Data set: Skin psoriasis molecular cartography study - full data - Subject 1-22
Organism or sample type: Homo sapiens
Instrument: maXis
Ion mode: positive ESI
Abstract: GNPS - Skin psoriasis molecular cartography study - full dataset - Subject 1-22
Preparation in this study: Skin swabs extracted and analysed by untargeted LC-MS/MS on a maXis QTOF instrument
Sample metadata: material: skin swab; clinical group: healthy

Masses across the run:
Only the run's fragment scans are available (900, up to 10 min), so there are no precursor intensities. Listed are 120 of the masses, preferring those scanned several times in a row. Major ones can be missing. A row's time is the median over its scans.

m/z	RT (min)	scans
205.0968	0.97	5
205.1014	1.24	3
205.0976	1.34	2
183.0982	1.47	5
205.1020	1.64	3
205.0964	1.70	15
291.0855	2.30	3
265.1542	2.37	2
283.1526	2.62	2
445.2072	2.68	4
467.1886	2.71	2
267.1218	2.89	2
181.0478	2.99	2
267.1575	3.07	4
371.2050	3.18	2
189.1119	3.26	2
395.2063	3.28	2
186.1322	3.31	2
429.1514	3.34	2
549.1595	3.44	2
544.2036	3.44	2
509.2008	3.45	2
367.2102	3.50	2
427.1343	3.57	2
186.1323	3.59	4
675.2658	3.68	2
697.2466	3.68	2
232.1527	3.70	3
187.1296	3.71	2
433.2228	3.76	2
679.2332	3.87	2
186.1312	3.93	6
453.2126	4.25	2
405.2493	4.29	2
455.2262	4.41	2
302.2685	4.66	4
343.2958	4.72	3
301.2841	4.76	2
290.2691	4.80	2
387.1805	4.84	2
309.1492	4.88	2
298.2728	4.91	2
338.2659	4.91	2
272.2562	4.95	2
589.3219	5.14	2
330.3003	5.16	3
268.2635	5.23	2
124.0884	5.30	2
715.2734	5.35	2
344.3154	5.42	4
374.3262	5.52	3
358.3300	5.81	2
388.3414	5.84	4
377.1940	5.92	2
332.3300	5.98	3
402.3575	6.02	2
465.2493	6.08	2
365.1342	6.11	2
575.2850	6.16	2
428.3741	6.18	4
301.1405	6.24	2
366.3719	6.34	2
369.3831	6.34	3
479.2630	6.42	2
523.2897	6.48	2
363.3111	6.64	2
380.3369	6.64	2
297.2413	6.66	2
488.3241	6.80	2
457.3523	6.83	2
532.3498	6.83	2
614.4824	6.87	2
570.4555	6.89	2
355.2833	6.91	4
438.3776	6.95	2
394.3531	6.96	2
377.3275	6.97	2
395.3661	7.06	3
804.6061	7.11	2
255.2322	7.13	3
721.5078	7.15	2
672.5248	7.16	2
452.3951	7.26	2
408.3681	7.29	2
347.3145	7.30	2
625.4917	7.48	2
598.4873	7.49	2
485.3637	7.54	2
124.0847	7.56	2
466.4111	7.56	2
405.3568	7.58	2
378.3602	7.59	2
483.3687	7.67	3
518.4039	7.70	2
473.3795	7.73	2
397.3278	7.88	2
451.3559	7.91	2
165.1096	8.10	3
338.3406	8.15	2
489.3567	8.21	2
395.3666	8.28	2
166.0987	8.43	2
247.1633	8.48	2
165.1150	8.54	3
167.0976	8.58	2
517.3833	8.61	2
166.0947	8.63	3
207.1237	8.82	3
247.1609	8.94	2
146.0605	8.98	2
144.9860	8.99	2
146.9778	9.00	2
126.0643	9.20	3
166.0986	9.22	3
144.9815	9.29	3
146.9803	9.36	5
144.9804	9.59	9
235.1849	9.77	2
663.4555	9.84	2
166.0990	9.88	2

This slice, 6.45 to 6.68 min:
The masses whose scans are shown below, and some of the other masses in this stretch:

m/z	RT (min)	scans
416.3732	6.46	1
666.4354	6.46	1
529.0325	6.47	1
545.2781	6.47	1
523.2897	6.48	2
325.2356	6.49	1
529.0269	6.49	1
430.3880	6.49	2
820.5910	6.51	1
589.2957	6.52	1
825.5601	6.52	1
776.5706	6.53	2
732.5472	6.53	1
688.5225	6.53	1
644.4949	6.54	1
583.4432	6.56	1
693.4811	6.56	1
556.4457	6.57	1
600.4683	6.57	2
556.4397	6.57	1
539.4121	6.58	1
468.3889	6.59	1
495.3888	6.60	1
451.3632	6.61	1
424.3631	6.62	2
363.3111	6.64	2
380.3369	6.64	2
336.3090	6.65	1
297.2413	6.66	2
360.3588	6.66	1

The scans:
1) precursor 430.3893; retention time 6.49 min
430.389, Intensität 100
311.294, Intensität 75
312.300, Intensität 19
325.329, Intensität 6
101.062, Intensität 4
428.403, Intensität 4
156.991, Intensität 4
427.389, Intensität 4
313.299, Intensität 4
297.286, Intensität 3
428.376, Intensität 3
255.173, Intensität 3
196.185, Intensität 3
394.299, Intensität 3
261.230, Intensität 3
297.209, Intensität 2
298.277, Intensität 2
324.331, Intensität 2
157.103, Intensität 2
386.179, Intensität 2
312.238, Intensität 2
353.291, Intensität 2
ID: Best ion formula, uncertain: C25H52NO4+. This scan alone may not settle the call. Estimated probability 0.80.
Peaks:
  430.389: C25H52NO4+ precursor
  311.294: C20H39O2+

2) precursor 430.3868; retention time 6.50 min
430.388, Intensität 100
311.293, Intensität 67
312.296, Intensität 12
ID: [M]+ of C25H52NO4; a weak lead is bis(2-hydroxyethyl)-methyl-(2-octadecanoyloxyethyl)azanium, CCCCCCCCCCCCCCCCCC(=O)OCC[N+](C)(CCO)CCO or something close to it. Estimated probability 0.62.
Peaks:
  430.388: C25H52NO4+ precursor
  311.293: C20H39O2+

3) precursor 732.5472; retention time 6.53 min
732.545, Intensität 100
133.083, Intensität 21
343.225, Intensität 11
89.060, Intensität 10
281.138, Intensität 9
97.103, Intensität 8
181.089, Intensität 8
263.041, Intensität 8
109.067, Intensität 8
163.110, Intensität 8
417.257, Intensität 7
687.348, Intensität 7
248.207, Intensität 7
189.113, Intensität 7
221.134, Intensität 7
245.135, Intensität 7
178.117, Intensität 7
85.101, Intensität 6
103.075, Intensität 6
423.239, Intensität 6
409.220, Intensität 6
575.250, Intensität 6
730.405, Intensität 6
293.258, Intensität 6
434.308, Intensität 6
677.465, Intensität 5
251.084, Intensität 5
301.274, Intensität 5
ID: Best ion formula, uncertain: C36H78NO13+.

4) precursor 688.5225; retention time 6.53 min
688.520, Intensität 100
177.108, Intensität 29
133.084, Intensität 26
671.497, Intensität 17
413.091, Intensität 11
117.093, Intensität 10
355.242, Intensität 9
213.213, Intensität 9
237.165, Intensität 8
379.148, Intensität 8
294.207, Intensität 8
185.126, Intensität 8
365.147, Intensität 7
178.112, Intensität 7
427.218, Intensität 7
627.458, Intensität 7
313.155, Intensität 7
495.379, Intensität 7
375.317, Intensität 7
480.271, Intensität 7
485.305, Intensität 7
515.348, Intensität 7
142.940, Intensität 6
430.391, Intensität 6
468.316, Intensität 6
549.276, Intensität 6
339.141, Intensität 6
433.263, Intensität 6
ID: Best ion formula, uncertain: C34H74NO12+. This scan alone may not settle the call.

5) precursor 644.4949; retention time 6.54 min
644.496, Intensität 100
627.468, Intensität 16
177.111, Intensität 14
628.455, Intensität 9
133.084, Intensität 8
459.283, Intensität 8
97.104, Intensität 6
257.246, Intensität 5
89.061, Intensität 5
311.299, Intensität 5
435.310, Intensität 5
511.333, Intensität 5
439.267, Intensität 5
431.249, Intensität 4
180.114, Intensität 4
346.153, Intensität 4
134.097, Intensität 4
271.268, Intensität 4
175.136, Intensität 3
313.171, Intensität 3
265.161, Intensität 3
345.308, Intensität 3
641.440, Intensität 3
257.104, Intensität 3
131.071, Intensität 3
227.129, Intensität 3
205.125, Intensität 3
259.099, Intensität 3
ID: Best ion formula, uncertain: C32H70NO11+.

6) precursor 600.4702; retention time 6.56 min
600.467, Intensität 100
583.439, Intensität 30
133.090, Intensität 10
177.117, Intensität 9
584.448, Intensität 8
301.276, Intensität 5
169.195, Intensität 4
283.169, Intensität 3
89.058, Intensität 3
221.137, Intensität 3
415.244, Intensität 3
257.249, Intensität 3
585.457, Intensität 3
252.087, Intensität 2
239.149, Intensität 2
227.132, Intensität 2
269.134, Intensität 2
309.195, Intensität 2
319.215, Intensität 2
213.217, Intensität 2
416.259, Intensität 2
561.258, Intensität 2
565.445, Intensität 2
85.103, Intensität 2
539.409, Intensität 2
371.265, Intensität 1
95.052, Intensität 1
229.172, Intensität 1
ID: Best ion formula, uncertain: C30H66NO10+. Estimated probability 0.90.
Peaks:
  600.467: C30H66NO10+ precursor
  583.439: C30H63O10+
  283.169: C19H23O2+
  239.149: C10H23O6+
  221.137: C10H21O5+
  169.195: C12H25+
  89.058: C4H9O2+

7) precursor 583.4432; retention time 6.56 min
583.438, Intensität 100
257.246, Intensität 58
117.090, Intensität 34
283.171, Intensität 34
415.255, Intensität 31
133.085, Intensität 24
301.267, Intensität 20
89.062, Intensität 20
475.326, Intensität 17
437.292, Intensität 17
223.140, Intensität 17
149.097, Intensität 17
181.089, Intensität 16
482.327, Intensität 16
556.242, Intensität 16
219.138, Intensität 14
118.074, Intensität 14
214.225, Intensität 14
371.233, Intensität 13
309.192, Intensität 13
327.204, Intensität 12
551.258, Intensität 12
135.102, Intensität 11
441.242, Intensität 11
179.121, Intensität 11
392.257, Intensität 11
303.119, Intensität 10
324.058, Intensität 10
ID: Best ion formula, uncertain: C30H63O10+. This scan alone may not settle the call.

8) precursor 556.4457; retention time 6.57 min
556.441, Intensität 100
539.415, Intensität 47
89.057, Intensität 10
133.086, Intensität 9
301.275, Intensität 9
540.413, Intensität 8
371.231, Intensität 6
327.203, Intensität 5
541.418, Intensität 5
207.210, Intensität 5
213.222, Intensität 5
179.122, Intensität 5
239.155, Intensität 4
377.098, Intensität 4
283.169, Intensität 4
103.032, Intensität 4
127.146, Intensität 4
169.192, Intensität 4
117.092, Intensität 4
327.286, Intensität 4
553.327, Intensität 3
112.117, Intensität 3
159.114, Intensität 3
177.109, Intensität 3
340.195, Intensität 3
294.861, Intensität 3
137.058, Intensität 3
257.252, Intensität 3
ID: Likely formula C28H58O9 ([M+NH4]+, ion C28H62NO9+). This scan alone may not settle the call. Estimated probability 0.80.
Candidates for C28H58O9 [M+NH4]+, with the chance of each:
  Octaethylene glycol monododecyl ether, CCCCCCCCCCCCOCCOCCOCCOCCOCCOCCOCCOCCO 34%
  something else 66%
Peaks:
  556.441: C28H62NO9+ precursor
  540.413: C27H58NO9+
  539.415: C28H59O9+
  327.203: C14H31O8+
  301.275: C18H37O3+
  213.222: C14H29O+
  207.210: C15H27+
  133.086: C6H13O3+
  117.092: C6H13O2+

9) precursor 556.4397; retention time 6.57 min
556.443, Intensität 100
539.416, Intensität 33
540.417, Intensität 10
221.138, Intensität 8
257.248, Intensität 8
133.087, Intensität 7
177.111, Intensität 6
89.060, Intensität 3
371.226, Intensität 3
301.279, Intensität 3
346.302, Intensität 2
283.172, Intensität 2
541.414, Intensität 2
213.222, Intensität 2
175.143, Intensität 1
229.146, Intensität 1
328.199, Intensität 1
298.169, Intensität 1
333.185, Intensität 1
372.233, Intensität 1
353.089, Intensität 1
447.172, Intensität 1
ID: [M+NH4]+ of C28H58O9; a weak lead is Octaethylene glycol monododecyl ether, CCCCCCCCCCCCOCCOCCOCCOCCOCCOCCOCCOCCO or something close to it. Estimated probability 0.58.
Peaks:
  556.443: C28H62NO9+ precursor
  539.416: C28H59O9+
  371.226: C16H35O9+
  257.248: C16H33O2+
  221.138: C10H21O5+
  213.222: C14H29O+
  177.111: C8H17O4+
  133.087: C6H13O3+
  89.060: C4H9O2+

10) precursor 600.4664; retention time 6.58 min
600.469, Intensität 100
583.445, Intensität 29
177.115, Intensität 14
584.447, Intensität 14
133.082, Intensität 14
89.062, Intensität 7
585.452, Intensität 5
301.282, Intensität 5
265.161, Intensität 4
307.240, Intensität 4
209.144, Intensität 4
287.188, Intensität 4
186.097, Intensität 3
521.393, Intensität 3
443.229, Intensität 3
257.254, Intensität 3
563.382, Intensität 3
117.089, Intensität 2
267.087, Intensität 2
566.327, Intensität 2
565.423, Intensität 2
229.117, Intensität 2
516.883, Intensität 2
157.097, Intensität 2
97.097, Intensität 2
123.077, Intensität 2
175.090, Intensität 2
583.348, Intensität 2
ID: Composition C30H66NO10+; not identified further. This scan alone may not settle the call.

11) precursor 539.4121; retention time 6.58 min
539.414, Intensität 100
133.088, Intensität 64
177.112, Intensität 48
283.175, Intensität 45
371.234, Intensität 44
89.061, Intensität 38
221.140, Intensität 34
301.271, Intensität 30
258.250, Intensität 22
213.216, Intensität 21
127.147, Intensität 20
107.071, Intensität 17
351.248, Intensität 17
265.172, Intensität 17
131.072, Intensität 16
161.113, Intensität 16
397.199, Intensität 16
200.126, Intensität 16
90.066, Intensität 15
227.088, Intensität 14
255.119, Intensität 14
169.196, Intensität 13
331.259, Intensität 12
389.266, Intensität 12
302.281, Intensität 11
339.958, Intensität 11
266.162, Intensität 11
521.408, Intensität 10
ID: Comes out with scan 9, and the two masses fit one molecule, C28H58O9, as [M+NH4]+ there and [M+H]+ here. So this ion is probably C28H59O9+.

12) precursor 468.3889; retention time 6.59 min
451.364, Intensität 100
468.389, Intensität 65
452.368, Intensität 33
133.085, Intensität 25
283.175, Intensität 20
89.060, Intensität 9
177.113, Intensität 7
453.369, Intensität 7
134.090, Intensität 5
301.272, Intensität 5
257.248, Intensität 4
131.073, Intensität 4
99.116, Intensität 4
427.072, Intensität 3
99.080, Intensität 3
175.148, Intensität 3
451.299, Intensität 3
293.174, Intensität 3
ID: [M+NH4]+ of C24H50O7; a weak lead is Hexaethylene glycol monododecyl ether, CCCCCCCCCCCCOCCOCCOCCOCCOCCOCCO or something close to it. Estimated probability 0.67.
Peaks:
  468.389: C24H54NO7+ precursor
  451.364: C24H51O7+
  283.175: C12H27O7+

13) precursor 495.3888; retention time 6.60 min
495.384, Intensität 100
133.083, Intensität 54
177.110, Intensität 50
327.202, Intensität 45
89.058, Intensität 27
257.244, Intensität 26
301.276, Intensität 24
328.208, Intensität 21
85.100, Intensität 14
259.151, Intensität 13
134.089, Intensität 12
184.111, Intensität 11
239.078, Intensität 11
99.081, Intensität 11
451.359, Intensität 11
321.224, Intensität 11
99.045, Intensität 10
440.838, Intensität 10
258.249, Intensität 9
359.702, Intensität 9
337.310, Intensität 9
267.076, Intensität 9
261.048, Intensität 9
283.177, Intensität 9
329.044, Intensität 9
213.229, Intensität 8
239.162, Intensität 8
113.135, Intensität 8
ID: Fragments with one fitting formula: 99.081 C6H11O+, 99.045 C5H7O2+, 89.058 C4H9O2+, 85.100 C6H13+. Possible markers: 89.058 (polyethylene glycol unit).

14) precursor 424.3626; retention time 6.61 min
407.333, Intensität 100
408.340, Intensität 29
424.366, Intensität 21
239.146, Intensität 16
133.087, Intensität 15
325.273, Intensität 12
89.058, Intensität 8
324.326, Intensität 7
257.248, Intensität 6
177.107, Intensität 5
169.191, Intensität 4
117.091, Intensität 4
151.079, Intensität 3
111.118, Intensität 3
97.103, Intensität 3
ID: [M+NH4]+ of C22H46O6; probably Laureth-5, CCCCCCCCCCCCOCCOCCOCCOCCOCCO or a near isomer. This scan alone may not settle the call. Estimated probability 0.76.
Peaks:
  424.366: C22H50NO6+ precursor
  407.333: C22H47O6+
  325.273: C20H37O3+
  324.326: C21H42NO+

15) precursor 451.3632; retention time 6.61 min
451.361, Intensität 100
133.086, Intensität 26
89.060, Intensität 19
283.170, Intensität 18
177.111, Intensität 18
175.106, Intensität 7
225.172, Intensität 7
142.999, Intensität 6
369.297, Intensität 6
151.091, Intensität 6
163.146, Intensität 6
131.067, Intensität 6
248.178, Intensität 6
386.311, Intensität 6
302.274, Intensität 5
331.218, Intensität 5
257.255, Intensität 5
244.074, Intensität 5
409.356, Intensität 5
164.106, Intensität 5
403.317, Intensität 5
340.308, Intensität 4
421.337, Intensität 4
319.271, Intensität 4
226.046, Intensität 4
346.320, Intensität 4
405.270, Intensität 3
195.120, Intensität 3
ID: Appears at about the same time as scan 12, and together they fit one molecule, C24H50O7, as [M+NH4]+ there and [M+H]+ here. So this ion is probably C24H51O7+.

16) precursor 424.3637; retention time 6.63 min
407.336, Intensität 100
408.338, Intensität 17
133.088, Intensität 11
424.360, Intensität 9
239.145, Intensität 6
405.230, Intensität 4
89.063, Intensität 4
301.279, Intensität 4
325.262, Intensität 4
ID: [M+NH4]+ of C22H46O6; a weak lead is Laureth-5, CCCCCCCCCCCCOCCOCCOCCOCCOCCO or something close to it. Estimated probability 0.64. Likely class: Organooxygen compounds.
Peaks:
  424.360: C22H50NO6+ precursor
  407.336: C22H47O6+

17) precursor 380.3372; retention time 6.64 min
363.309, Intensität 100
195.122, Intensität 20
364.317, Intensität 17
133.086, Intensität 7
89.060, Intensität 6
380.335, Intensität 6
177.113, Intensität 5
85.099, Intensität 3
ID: [M+NH4]+ of C20H42O5; probably 3,6,9,12-Tetraoxatetracosan-1-ol, CCCCCCCCCCCCOCCOCCOCCOCCO or a near isomer. This scan alone may not settle the call. Estimated probability 0.76.
Peaks:
  380.335: C20H46NO5+ precursor
  363.309: C20H43O5+
  195.122: C8H19O5+

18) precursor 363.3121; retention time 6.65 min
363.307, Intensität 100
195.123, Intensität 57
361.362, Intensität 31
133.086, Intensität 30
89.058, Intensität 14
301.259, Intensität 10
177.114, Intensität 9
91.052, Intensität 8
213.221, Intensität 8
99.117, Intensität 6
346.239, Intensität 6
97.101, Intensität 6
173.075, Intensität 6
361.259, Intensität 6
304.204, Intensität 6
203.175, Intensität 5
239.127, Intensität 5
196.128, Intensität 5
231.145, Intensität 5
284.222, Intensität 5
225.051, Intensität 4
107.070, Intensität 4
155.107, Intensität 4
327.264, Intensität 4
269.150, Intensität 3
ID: Comes out with scan 17, and together they fit one molecule, C20H42O5, as [M+NH4]+ there and [M+H]+ here. [M+H]+ of C20H42O5; a weak lead is 3,6,9,12-Tetraoxatetracosan-1-ol, CCCCCCCCCCCCOCCOCCOCCOCCO or something close to it. Estimated probability 0.58. Likely class: Organooxygen compounds.
Candidates for C20H42O5 [M+H]+, with the chance of each:
  3,6,9,12-Tetraoxatetracosan-1-ol, CCCCCCCCCCCCOCCOCCOCCOCCO 21%
  something else 79%
Peaks:
  363.307: C20H43O5+ precursor
  213.221: C14H29O+
  195.123: C8H19O5+
  155.107: C9H15O2+
  107.070: C4H11O3+
  99.117: C7H15+
  97.101: C7H13+

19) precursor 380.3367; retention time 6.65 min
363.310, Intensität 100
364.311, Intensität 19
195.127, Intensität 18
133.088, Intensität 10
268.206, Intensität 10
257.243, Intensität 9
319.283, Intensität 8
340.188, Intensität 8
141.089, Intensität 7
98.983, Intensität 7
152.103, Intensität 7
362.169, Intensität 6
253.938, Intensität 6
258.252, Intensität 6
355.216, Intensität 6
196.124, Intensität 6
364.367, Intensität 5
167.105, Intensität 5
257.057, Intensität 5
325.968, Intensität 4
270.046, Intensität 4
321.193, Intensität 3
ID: [M+NH4]+ of C20H42O5; probably 3,6,9,12-Tetraoxatetracosan-1-ol, CCCCCCCCCCCCOCCOCCOCCOCCO or a near isomer. Estimated probability 0.81.
Peaks:
  363.310: C20H43O5+
  319.283: C18H39O4+

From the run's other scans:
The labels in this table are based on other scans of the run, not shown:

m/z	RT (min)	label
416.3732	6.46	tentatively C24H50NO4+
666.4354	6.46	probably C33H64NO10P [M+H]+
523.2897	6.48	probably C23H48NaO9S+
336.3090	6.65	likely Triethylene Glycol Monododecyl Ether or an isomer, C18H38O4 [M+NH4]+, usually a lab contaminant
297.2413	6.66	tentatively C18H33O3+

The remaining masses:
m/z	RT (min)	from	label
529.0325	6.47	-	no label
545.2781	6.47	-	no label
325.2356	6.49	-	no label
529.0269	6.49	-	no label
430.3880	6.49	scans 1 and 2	tentatively bis(2-hydroxyethyl)-methyl-(2-octadecanoyloxyethyl)azanium or an isomer, C25H52NO4 [M]+, usually a lab contaminant
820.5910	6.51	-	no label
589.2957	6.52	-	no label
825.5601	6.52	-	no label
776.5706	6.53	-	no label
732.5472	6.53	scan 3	tentatively C36H78NO13+
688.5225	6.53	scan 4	tentatively C34H74NO12+
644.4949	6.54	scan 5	tentatively C32H70NO11+
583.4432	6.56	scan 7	tentatively C30H63O10+
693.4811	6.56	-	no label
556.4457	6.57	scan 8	probably C28H58O9 [M+NH4]+
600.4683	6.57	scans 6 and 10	tentatively C30H66NO10+
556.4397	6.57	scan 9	tentatively Octaethylene glycol monododecyl ether or an isomer, C28H58O9 [M+NH4]+, usually a lab contaminant
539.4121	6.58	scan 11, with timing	probably [M+H]+ of the molecule that gives 556.4397 (tentatively Octaethylene glycol monododecyl ether or an isomer), usually a lab contaminant
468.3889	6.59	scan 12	tentatively Hexaethylene glycol monododecyl ether or an isomer, C24H50O7 [M+NH4]+, usually a lab contaminant
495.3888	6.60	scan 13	no label
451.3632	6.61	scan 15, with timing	probably [M+H]+ of the molecule that gives 468.3889 (tentatively Hexaethylene glycol monododecyl ether or an isomer), usually a lab contaminant
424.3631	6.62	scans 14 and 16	likely Laureth-5 or an isomer, C22H46O6 [M+NH4]+, usually a lab contaminant
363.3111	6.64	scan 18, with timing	probably [M+H]+ of the molecule that gives 380.3369 (likely 3,6,9,12-Tetraoxatetracosan-1-ol or an isomer), usually a lab contaminant
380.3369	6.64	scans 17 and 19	likely 3,6,9,12-Tetraoxatetracosan-1-ol or an isomer, C20H42O5 [M+NH4]+, usually a lab contaminant
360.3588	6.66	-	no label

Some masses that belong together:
- At 6.57 min, 2 masses probably come from one molecule, tentatively Octaethylene glycol monododecyl ether or an isomer (C28H58O9), usually a lab contaminant: 556.4397 [M+NH4]+ and 539.4121 [M+H]+.
- At 6.59 min, 2 masses probably come from one molecule, tentatively Hexaethylene glycol monododecyl ether or an isomer (C24H50O7), usually a lab contaminant: 468.3889 [M+NH4]+ and 451.3632 [M+H]+.
- At 6.64 min, 2 masses probably come from one molecule, likely 3,6,9,12-Tetraoxatetracosan-1-ol or an isomer (C20H42O5), usually a lab contaminant: 380.3369 [M+NH4]+ and 363.3111 [M+H]+.